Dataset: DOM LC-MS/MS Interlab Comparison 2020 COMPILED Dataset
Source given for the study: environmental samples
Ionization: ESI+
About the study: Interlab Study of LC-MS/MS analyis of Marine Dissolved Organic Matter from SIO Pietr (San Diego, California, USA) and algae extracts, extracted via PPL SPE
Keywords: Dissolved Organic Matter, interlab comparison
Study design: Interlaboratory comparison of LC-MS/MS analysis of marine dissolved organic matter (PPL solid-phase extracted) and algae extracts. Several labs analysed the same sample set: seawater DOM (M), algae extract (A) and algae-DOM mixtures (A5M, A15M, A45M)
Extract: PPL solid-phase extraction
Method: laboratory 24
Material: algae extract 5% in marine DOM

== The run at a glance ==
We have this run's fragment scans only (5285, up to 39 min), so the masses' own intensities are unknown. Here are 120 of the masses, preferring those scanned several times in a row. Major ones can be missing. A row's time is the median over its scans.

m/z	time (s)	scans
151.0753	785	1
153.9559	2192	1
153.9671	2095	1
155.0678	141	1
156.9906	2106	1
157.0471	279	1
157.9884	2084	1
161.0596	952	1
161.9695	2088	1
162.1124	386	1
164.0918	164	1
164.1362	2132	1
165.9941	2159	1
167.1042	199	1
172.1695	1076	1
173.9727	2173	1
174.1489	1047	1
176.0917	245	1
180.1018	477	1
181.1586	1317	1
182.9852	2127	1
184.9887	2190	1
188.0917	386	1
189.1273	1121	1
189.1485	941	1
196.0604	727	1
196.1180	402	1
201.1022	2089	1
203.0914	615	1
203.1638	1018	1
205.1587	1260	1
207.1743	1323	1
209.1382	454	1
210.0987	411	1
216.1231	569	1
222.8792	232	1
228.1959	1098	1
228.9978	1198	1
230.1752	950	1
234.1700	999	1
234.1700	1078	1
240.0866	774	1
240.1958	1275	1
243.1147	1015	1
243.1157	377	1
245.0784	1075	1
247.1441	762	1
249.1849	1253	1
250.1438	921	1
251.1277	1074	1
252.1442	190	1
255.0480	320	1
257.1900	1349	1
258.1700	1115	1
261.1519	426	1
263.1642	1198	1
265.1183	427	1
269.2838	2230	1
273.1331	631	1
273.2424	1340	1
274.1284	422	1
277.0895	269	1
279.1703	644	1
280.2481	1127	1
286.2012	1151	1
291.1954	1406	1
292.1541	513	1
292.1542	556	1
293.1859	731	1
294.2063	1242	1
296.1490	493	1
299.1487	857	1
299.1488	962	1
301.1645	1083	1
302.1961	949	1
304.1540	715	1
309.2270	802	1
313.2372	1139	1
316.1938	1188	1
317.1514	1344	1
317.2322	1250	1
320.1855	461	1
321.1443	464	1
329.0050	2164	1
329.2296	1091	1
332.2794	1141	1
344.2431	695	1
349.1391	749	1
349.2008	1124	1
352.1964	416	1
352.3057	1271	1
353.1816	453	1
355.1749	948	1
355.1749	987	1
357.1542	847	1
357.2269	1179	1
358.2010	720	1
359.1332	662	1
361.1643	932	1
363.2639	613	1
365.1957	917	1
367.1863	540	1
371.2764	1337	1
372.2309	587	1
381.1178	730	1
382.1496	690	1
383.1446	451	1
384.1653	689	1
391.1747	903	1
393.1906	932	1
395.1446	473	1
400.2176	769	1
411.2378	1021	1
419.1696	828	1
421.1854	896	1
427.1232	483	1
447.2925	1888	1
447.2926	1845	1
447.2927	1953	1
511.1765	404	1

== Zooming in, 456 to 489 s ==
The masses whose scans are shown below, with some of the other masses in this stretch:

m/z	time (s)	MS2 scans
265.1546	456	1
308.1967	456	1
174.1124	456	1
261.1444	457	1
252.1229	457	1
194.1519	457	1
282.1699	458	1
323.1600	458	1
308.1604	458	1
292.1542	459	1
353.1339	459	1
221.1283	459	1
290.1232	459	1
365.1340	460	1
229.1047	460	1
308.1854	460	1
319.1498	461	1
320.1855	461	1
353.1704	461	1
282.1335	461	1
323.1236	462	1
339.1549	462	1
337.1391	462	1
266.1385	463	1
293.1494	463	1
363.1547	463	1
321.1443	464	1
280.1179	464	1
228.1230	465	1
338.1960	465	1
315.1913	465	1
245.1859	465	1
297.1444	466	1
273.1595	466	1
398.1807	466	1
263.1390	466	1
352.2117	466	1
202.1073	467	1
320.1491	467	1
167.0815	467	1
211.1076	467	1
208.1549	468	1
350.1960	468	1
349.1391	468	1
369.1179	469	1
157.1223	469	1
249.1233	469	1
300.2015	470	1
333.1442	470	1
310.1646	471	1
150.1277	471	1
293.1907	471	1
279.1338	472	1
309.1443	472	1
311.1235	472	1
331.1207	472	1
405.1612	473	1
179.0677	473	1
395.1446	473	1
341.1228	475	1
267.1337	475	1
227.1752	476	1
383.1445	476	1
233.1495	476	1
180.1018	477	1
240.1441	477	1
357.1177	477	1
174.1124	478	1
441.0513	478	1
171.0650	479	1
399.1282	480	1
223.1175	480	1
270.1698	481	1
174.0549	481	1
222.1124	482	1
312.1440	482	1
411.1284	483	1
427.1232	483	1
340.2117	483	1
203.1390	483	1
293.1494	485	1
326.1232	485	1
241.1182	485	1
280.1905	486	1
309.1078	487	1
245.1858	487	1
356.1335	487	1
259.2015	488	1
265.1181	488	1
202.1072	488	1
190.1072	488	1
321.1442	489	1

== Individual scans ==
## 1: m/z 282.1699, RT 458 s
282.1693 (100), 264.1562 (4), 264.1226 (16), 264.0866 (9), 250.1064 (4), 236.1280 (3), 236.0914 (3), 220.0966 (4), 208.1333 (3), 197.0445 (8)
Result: Likely formula C15H23NO4 ([M+H]+, ion C15H24NO4+).

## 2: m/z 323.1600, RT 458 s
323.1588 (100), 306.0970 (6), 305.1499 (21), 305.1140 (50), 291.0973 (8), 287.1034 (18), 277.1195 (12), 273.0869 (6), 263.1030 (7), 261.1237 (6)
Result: Composition C16H23N2O5+; not identified further. This ion alone may not settle the call.

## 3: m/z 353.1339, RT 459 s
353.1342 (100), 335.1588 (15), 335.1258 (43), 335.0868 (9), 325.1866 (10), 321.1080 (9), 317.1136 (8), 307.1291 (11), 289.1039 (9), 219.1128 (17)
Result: Best ion formula, uncertain: C16H21N2O7+.
Fragment ions:
- 219.1128 C12H15N2O2+ (C4H6O5 lost)
- 289.1039 C11H17N2O7+ (C5H4 lost)
- 307.1291 C15H19N2O5+ (CH2O2 lost)
- 317.1136 C16H17N2O5+ (2 H2O lost)
- 321.1080 C15H17N2O6+ (CH4O lost)
- 353.1342 C16H21N2O7+ (precursor)

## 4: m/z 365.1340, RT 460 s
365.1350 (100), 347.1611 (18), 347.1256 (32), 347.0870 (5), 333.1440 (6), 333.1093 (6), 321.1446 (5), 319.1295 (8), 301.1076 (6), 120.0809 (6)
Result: Likely formula C17H20N2O7 ([M+H]+, ion C17H21N2O7+).

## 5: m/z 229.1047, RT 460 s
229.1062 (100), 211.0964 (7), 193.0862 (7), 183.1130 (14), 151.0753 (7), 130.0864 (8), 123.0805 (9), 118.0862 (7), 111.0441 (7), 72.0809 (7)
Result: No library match. No formula scored well. By mass alone: 118.0862 C5H12NO2+, 72.0809 C4H10N+.

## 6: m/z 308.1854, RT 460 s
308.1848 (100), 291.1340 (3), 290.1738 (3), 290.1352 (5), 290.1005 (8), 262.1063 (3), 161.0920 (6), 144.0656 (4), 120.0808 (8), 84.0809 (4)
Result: Best ion formula, uncertain: C17H26NO4+.

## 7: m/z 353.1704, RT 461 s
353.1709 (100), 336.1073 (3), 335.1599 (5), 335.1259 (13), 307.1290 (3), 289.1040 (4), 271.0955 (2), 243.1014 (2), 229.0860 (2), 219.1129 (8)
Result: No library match. No formula scored well. Precursor loses H2O to 335.1599, C2H6O to 307.1290.

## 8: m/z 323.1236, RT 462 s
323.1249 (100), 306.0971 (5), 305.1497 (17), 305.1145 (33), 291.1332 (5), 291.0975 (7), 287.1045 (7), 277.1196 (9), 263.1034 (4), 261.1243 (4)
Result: Best ion formula, uncertain: C15H19N2O6+.

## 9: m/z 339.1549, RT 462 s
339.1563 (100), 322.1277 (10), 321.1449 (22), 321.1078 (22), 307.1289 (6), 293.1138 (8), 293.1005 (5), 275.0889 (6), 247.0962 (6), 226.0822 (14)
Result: Composition C16H23N2O6+; not identified further. This ion alone may not settle the call.
Fragment ions:
- 247.0962 C14H15O4+ (C2H8N2O2 lost)
- 293.1138 C14H17N2O5+ (C2H6O lost)
- 307.1289 C15H19N2O5+ (CH4O lost)
- 321.1449 C16H21N2O5+ (H2O lost)
- 322.1277 C16H20NO6+ (NH3 lost)
- 339.1563 C16H23N2O6+ (precursor)

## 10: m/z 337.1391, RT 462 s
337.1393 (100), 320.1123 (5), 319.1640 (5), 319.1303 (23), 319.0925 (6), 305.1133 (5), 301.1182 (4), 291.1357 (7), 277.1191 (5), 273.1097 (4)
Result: Best ion formula, uncertain: C16H21N2O6+.

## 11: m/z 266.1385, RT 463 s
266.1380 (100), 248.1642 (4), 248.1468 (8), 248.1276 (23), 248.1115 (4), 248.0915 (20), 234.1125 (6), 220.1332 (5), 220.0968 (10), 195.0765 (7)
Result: Reads as calcium adduct ion (CaC11H25NO2Na+).

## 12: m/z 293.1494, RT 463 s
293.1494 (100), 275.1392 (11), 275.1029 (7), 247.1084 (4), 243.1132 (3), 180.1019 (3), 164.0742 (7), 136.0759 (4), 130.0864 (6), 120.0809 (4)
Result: Best ion formula, uncertain: C15H21N2O4+.
Fragment ions:
- 120.0809 C8H10N+ (C7H11NO4 lost)
- 130.0864 C6H12NO2+ (C9H9NO2 lost)
- 136.0759 C8H10NO+ (C7H11NO3 lost)
- 180.1019 C10H14NO2+ (C5H7NO2 lost)
- 243.1132 C14H15N2O2+
- 247.1084 C13H15N2O3+ (C2H6O lost)
- 275.1392 C15H19N2O3+ (H2O lost)
- 293.1494 C15H21N2O4+ (precursor)

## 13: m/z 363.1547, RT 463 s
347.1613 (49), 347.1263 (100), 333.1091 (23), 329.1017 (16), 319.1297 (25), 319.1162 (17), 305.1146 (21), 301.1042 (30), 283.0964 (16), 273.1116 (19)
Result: Likely metal adduct ion.

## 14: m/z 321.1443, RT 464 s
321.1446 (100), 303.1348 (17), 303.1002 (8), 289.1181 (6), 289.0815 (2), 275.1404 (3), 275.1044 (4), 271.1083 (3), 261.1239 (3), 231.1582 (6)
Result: Composition C16H21N2O5+; not identified further. This scan alone may not settle the call.
Fragment ions:
- 261.1239 C14H17N2O3+ (C2H4O2 lost)
- 271.1083 C15H15N2O3+
- 289.1181 C15H17N2O4+ (CH4O lost)
- 303.1348 C16H19N2O4+ (H2O lost)
- 321.1446 C16H21N2O5+ (precursor)

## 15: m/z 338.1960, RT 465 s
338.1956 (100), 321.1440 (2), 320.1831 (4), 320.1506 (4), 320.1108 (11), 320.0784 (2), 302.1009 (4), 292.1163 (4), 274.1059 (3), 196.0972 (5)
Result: Composition C18H28NO5+; not identified further. This ion alone may not settle the call.

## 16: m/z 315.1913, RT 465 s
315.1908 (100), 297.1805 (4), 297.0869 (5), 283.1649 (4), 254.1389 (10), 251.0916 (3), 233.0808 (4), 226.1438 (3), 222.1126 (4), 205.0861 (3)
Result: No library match. No formula scored well. Precursor loses H2O to 297.1805, CH4O to 283.1649.

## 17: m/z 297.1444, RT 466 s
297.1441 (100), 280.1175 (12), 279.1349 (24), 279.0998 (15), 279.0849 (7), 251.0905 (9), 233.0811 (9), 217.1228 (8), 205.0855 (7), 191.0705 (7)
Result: Likely formula C14H20N2O5 ([M+H]+, ion C14H21N2O5+).
Fragment ions:
- 191.0705 C11H11O3+ (C3H10N2O2 lost)
- 205.0855 C12H13O3+ (C2H8N2O2 lost)
- 233.0811 C13H13O4+
- 279.1349 C14H19N2O4+ (H2O lost)
- 280.1175 C14H18NO5+ (NH3 lost)
- 297.1441 C14H21N2O5+ (precursor)

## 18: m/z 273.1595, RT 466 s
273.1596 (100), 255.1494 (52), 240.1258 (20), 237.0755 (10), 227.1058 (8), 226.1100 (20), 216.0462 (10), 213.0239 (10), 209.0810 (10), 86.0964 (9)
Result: Best ion formula, uncertain: C16H21N2O2+.
Fragment ions:
- 86.0964 C5H12N+ (C11H9NO2 lost)
- 226.1100 C14H14N2O+•
- 227.1058 C15H15O2+ (CH6N2 lost)
- 240.1258 C15H16N2O+•
- 255.1494 C16H19N2O+ (H2O lost)
- 273.1596 C16H21N2O2+ (precursor)

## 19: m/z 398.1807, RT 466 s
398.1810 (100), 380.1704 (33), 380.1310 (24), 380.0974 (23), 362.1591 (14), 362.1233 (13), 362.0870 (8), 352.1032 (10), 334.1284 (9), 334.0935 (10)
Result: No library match. No formula scored well. Precursor loses H2O to 380.1704, 2 H2O to 362.1591.

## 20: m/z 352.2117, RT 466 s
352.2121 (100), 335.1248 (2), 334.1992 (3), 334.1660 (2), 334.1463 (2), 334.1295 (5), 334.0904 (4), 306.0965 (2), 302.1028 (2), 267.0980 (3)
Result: Best ion formula, uncertain: C19H30NO5+. This ion alone may not settle the call.

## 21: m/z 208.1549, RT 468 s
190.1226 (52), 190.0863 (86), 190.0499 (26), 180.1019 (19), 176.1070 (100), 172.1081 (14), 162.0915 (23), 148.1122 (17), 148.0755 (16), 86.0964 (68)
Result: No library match. No formula scored well. By mass alone: 86.0964 C5H12N+.

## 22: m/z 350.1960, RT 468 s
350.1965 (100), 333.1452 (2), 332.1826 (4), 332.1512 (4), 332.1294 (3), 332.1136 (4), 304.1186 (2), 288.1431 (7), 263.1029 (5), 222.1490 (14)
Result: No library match. No formula scored well.

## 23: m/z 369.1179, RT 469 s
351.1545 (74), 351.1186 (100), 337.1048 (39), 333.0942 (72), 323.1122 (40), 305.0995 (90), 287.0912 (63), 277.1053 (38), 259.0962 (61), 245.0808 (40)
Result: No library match. No formula scored well. Precursor loses CH2O2 to 323.1122.

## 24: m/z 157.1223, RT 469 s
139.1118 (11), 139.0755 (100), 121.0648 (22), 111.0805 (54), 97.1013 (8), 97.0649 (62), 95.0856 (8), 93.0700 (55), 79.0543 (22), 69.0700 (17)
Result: Likely formula C9H16O2 ([M+H]+, ion C9H17O2+).
Fragment ions:
- 69.0700 C5H9+ (C4H8O2 lost)
- 79.0543 C6H7+
- 93.0700 C7H9+
- 95.0856 C7H11+ (C2H6O2 lost)
- 97.0649 C6H9O+ (C3H8O lost)
- 97.1013 C7H13+ (C2H4O2 lost)
- 111.0805 C7H11O+ (C2H6O lost)
- 139.1118 C9H15O+ (H2O lost)

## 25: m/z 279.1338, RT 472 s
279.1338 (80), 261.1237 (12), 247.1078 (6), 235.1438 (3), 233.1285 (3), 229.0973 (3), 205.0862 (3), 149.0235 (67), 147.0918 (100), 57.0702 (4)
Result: Best ion formula, uncertain: C14H19N2O4+. The call may need more than this one scan.
Fragment ions:
- 147.0918 C9H11N2+ (C5H8O4 lost)
- 149.0235 C8H5O3+ (C6H14N2O lost)
- 247.1078 C13H15N2O3+ (CH4O lost)
- 261.1237 C14H17N2O3+ (H2O lost)
- 279.1338 C14H19N2O4+ (precursor)

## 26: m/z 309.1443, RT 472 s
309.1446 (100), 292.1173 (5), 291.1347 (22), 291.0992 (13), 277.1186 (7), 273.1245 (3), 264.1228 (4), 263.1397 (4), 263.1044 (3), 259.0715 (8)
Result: Best ion formula, uncertain: C15H21N2O5+.
Fragment ions:
- 263.1397 C14H19N2O3+ (CH2O2 lost)
- 264.1228 C14H18NO4+ (CH3NO lost)
- 277.1186 C14H17N2O4+ (CH4O lost)
- 291.1347 C15H19N2O4+ (H2O lost)
- 292.1173 C15H18NO5+ (NH3 lost)
- 309.1446 C15H21N2O5+ (precursor)

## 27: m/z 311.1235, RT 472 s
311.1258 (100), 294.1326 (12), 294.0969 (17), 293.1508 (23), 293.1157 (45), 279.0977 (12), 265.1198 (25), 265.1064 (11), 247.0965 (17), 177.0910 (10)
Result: Best ion formula, uncertain: C14H19N2O6+.
Fragment ions:
- 177.0910 C11H13O2+ (C3H6N2O4 lost)
- 279.0977 C13H15N2O5+ (CH4O lost)
- 294.0969 C14H16NO6+ (NH3 lost)
- 311.1258 C14H19N2O6+ (precursor)

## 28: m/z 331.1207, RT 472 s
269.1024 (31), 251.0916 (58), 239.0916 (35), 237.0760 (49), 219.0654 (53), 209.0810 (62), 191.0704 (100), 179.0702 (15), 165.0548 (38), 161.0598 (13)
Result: Reads as calcium adduct ion (CaC17H23O4+).

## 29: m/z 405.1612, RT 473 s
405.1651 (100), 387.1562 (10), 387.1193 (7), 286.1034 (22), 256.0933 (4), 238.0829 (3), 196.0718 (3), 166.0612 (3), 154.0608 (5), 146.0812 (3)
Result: Likely metal adduct ion.

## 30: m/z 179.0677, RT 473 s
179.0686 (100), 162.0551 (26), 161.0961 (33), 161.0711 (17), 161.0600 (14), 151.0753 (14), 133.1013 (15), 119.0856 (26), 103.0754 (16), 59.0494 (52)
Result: Best ion formula, uncertain: C8H12NaO3+.

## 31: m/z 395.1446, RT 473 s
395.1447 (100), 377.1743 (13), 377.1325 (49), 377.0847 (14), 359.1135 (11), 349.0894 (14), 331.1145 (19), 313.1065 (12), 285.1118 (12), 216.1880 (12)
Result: Likely metal adduct ion.

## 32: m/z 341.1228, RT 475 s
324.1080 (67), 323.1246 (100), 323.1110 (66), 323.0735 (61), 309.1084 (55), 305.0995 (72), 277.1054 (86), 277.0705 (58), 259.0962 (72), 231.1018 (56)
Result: Likely formula C16H20O8 ([M+H]+, ion C16H21O8+).
Fragment ions:
- 231.1018 C14H15O3+ (C2H6O5 lost)
- 259.0962 C15H15O4+
- 277.0705 C14H13O6+

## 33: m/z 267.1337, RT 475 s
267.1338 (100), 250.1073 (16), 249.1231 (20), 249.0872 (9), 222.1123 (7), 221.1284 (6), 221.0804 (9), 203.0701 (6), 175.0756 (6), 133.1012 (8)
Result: Best ion formula, uncertain: C13H19N2O4+.
Fragment ions:
- 133.1012 C10H13+ (C3H6N2O4 lost)
- 175.0756 C11H11O2+ (C2H8N2O2 lost)
- 203.0701 C12H11O3+
- 221.0804 C12H13O4+ (CH6N2 lost)
- 221.1284 C12H17N2O2+ (CH2O2 lost)
- 222.1123 C12H16NO3+ (CH3NO lost)
- 249.1231 C13H17N2O3+ (H2O lost)
- 250.1073 C13H16NO4+ (NH3 lost)
- 267.1338 C13H19N2O4+ (precursor)

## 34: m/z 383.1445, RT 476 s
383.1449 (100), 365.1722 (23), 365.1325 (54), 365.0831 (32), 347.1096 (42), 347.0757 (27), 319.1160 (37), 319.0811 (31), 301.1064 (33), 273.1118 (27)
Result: Best ion formula, uncertain: C17H23N2O8+. This ion alone may not settle the call.
Fragment ions:
- 273.1118 C16H17O4+ (CH6N2O4 lost)
- 319.0811 C16H15O7+
- 383.1449 C17H23N2O8+ (precursor)

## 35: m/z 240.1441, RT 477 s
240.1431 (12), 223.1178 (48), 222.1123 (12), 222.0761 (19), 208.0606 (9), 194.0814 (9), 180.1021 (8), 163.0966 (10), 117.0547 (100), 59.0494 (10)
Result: Tentatively methyl 2-[2-[2-(2-hydroxyethoxy)ethoxy]ethoxy]acetate, COC(=O)COCCOCCOCCO or a related isomer (C9H18O6, [M+NH4]+).
Possible structures for C9H18O6 [M+NH4]+ (probability):
- methyl 2-[2-[2-(2-hydroxyethoxy)ethoxy]ethoxy]acetate, COC(=O)COCCOCCOCCO 0.44
- 2-[2-(2-hydroxyethoxy)ethoxy]ethyl 2-methoxyacetate, COCC(=O)OCCOCCOCCO 0.04
- something else 0.52
Fragment ions:
- 59.0494 C3H7O+ (C6H15NO5 lost)
- 117.0547 C5H9O3+
- 163.0966 C7H15O4+ (C2H7NO2 lost)
- 223.1178 C9H19O6+ (NH3 lost)
- 240.1431 C9H22NO6+ (precursor)

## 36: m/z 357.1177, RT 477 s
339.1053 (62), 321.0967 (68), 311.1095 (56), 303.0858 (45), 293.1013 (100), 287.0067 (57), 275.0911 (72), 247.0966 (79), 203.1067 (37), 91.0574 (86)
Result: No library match. No formula scored well. Precursor loses 2 H2O to 321.0967, 3 H2O to 303.0858, CH2O2 + H2O to 293.1013.

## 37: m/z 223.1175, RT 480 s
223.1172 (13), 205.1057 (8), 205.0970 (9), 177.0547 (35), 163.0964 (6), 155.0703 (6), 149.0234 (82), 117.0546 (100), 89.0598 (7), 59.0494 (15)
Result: Appears at about the same time as scan 35, and the two masses fit one molecule, C9H18O6, as [M+NH4]+ there and [M+H]+ here. So this ion is probably C9H19O6+.

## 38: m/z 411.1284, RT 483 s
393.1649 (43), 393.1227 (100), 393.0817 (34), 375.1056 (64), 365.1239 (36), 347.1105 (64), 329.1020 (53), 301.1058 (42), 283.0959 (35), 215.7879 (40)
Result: Likely formula C19H22O10 ([M+H]+, ion C19H23O10+).
Fragment ions:
- 283.0959 C17H15O4+
- 329.1020 C18H17O6+
- 365.1239 C18H21O8+ (CH2O2 lost)

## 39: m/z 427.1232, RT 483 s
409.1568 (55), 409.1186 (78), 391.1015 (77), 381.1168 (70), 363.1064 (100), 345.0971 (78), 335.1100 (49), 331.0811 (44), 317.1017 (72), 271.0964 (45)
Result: Likely formula C19H22O11 ([M+H]+, ion C19H23O11+).
Fragment ions:
- 271.0964 C16H15O4+ (C3H8O7 lost)
- 317.1017 C17H17O6+ (C2H6O5 lost)
- 331.0811 C17H15O7+
- 345.0971 C18H17O7+
- 391.1015 C19H19O9+ (2 H2O lost)

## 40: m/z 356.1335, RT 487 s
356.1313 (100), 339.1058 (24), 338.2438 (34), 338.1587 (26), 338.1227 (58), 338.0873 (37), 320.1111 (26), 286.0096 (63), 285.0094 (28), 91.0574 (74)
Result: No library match. No formula scored well. Precursor loses H2O to 338.1227.

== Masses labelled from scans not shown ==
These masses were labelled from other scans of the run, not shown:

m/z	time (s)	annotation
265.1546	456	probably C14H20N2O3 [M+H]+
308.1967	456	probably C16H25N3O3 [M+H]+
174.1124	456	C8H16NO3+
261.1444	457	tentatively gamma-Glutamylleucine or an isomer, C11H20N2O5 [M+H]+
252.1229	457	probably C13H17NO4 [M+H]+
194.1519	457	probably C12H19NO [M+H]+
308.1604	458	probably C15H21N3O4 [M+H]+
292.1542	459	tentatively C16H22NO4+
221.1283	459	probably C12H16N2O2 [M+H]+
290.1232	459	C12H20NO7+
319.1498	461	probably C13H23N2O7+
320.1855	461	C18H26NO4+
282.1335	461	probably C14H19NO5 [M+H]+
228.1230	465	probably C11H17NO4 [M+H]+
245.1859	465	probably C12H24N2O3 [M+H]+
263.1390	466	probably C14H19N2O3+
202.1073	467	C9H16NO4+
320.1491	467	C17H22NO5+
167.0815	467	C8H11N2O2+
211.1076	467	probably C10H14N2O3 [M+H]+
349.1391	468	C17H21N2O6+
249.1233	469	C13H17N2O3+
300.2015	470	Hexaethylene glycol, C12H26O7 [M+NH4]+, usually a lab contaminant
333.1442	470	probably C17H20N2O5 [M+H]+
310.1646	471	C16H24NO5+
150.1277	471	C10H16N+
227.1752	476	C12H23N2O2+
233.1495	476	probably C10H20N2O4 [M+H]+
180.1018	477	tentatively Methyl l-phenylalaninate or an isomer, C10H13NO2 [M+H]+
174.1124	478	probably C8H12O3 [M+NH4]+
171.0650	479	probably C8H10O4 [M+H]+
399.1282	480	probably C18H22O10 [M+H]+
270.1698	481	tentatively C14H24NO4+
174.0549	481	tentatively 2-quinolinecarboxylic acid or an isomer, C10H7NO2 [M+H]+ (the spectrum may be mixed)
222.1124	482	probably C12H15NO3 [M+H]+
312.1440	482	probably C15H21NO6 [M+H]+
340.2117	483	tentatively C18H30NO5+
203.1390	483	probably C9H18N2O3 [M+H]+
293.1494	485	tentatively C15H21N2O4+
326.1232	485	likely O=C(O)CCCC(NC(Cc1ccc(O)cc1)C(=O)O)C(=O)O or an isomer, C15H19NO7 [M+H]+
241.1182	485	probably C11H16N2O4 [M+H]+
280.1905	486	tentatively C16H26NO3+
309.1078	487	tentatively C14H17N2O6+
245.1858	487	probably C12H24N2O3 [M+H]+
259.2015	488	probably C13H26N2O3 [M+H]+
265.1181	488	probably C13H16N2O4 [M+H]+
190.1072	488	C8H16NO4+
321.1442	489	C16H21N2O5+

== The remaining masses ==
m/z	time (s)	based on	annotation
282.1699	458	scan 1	probably C15H23NO4 [M+H]+
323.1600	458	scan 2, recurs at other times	probably C16H23N2O5+ (perhaps background, or a peak's tail)
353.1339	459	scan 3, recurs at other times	tentatively C16H21N2O7+ (perhaps background, or a peak's tail)
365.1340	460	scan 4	probably C17H20N2O7 [M+H]+
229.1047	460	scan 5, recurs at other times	unlabelled (perhaps background, or a peak's tail)
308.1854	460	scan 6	tentatively C17H26NO4+
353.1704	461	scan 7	unlabelled
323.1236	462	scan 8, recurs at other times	tentatively C15H19N2O6+ (perhaps background, or a peak's tail)
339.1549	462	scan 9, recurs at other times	probably C16H23N2O6+ (perhaps background, or a peak's tail)
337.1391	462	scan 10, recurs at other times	tentatively C16H21N2O6+ (perhaps background, or a peak's tail)
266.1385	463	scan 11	probably a calcium adduct ion
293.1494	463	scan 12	tentatively C15H21N2O4+
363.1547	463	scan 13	probably a metal adduct ion
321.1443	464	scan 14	probably C16H21N2O5+
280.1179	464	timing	probably [M+H-NH3]+ of the molecule that gives 297.1444 (C14H20N2O5)
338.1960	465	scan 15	probably C18H28NO5+
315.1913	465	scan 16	unlabelled
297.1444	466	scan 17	probably C14H20N2O5 [M+H]+
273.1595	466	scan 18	tentatively C16H21N2O2+
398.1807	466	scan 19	unlabelled
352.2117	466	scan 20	tentatively C19H30NO5+
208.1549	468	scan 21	unlabelled
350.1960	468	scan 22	unlabelled
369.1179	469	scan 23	unlabelled
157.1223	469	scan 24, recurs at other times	probably C9H16O2 [M+H]+ (perhaps background, or a peak's tail)
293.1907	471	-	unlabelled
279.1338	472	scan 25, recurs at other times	tentatively C14H19N2O4+ (perhaps background, or a peak's tail)
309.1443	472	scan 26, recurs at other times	tentatively C15H21N2O5+ (perhaps background, or a peak's tail)
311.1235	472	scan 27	tentatively C14H19N2O6+
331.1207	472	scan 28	probably a calcium adduct ion
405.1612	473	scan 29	probably a metal adduct ion
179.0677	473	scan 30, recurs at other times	tentatively C8H12NaO3+ (perhaps background, or a peak's tail)
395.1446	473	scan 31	probably a metal adduct ion
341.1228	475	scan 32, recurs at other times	probably C16H20O8 [M+H]+ (perhaps background, or a peak's tail)
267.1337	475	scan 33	tentatively C13H19N2O4+
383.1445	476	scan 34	tentatively C17H23N2O8+
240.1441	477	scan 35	tentatively methyl 2-[2-[2-(2-hydroxyethoxy)ethoxy]ethoxy]acetate or an isomer, C9H18O6 [M+NH4]+, usually a lab contaminant
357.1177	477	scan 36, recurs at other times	unlabelled (perhaps background, or a peak's tail)
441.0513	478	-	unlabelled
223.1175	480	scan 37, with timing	probably [M+H]+ of the molecule that gives 240.1441 (C9H18O6), usually a lab contaminant
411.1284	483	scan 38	probably C19H22O10 [M+H]+
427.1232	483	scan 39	probably C19H22O11 [M+H]+
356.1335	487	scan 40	unlabelled
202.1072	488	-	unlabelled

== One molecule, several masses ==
- At 466 s, 2 masses probably come from one molecule, C14H20N2O5: 297.1444 [M+H]+ and 280.1179 [M+H-NH3]+.
- At 477 s, 2 masses probably come from one molecule, tentatively methyl 2-[2-[2-(2-hydroxyethoxy)ethoxy]ethoxy]acetate or an isomer (C9H18O6), usually a lab contaminant: 240.1441 [M+NH4]+ and 223.1175 [M+H]+.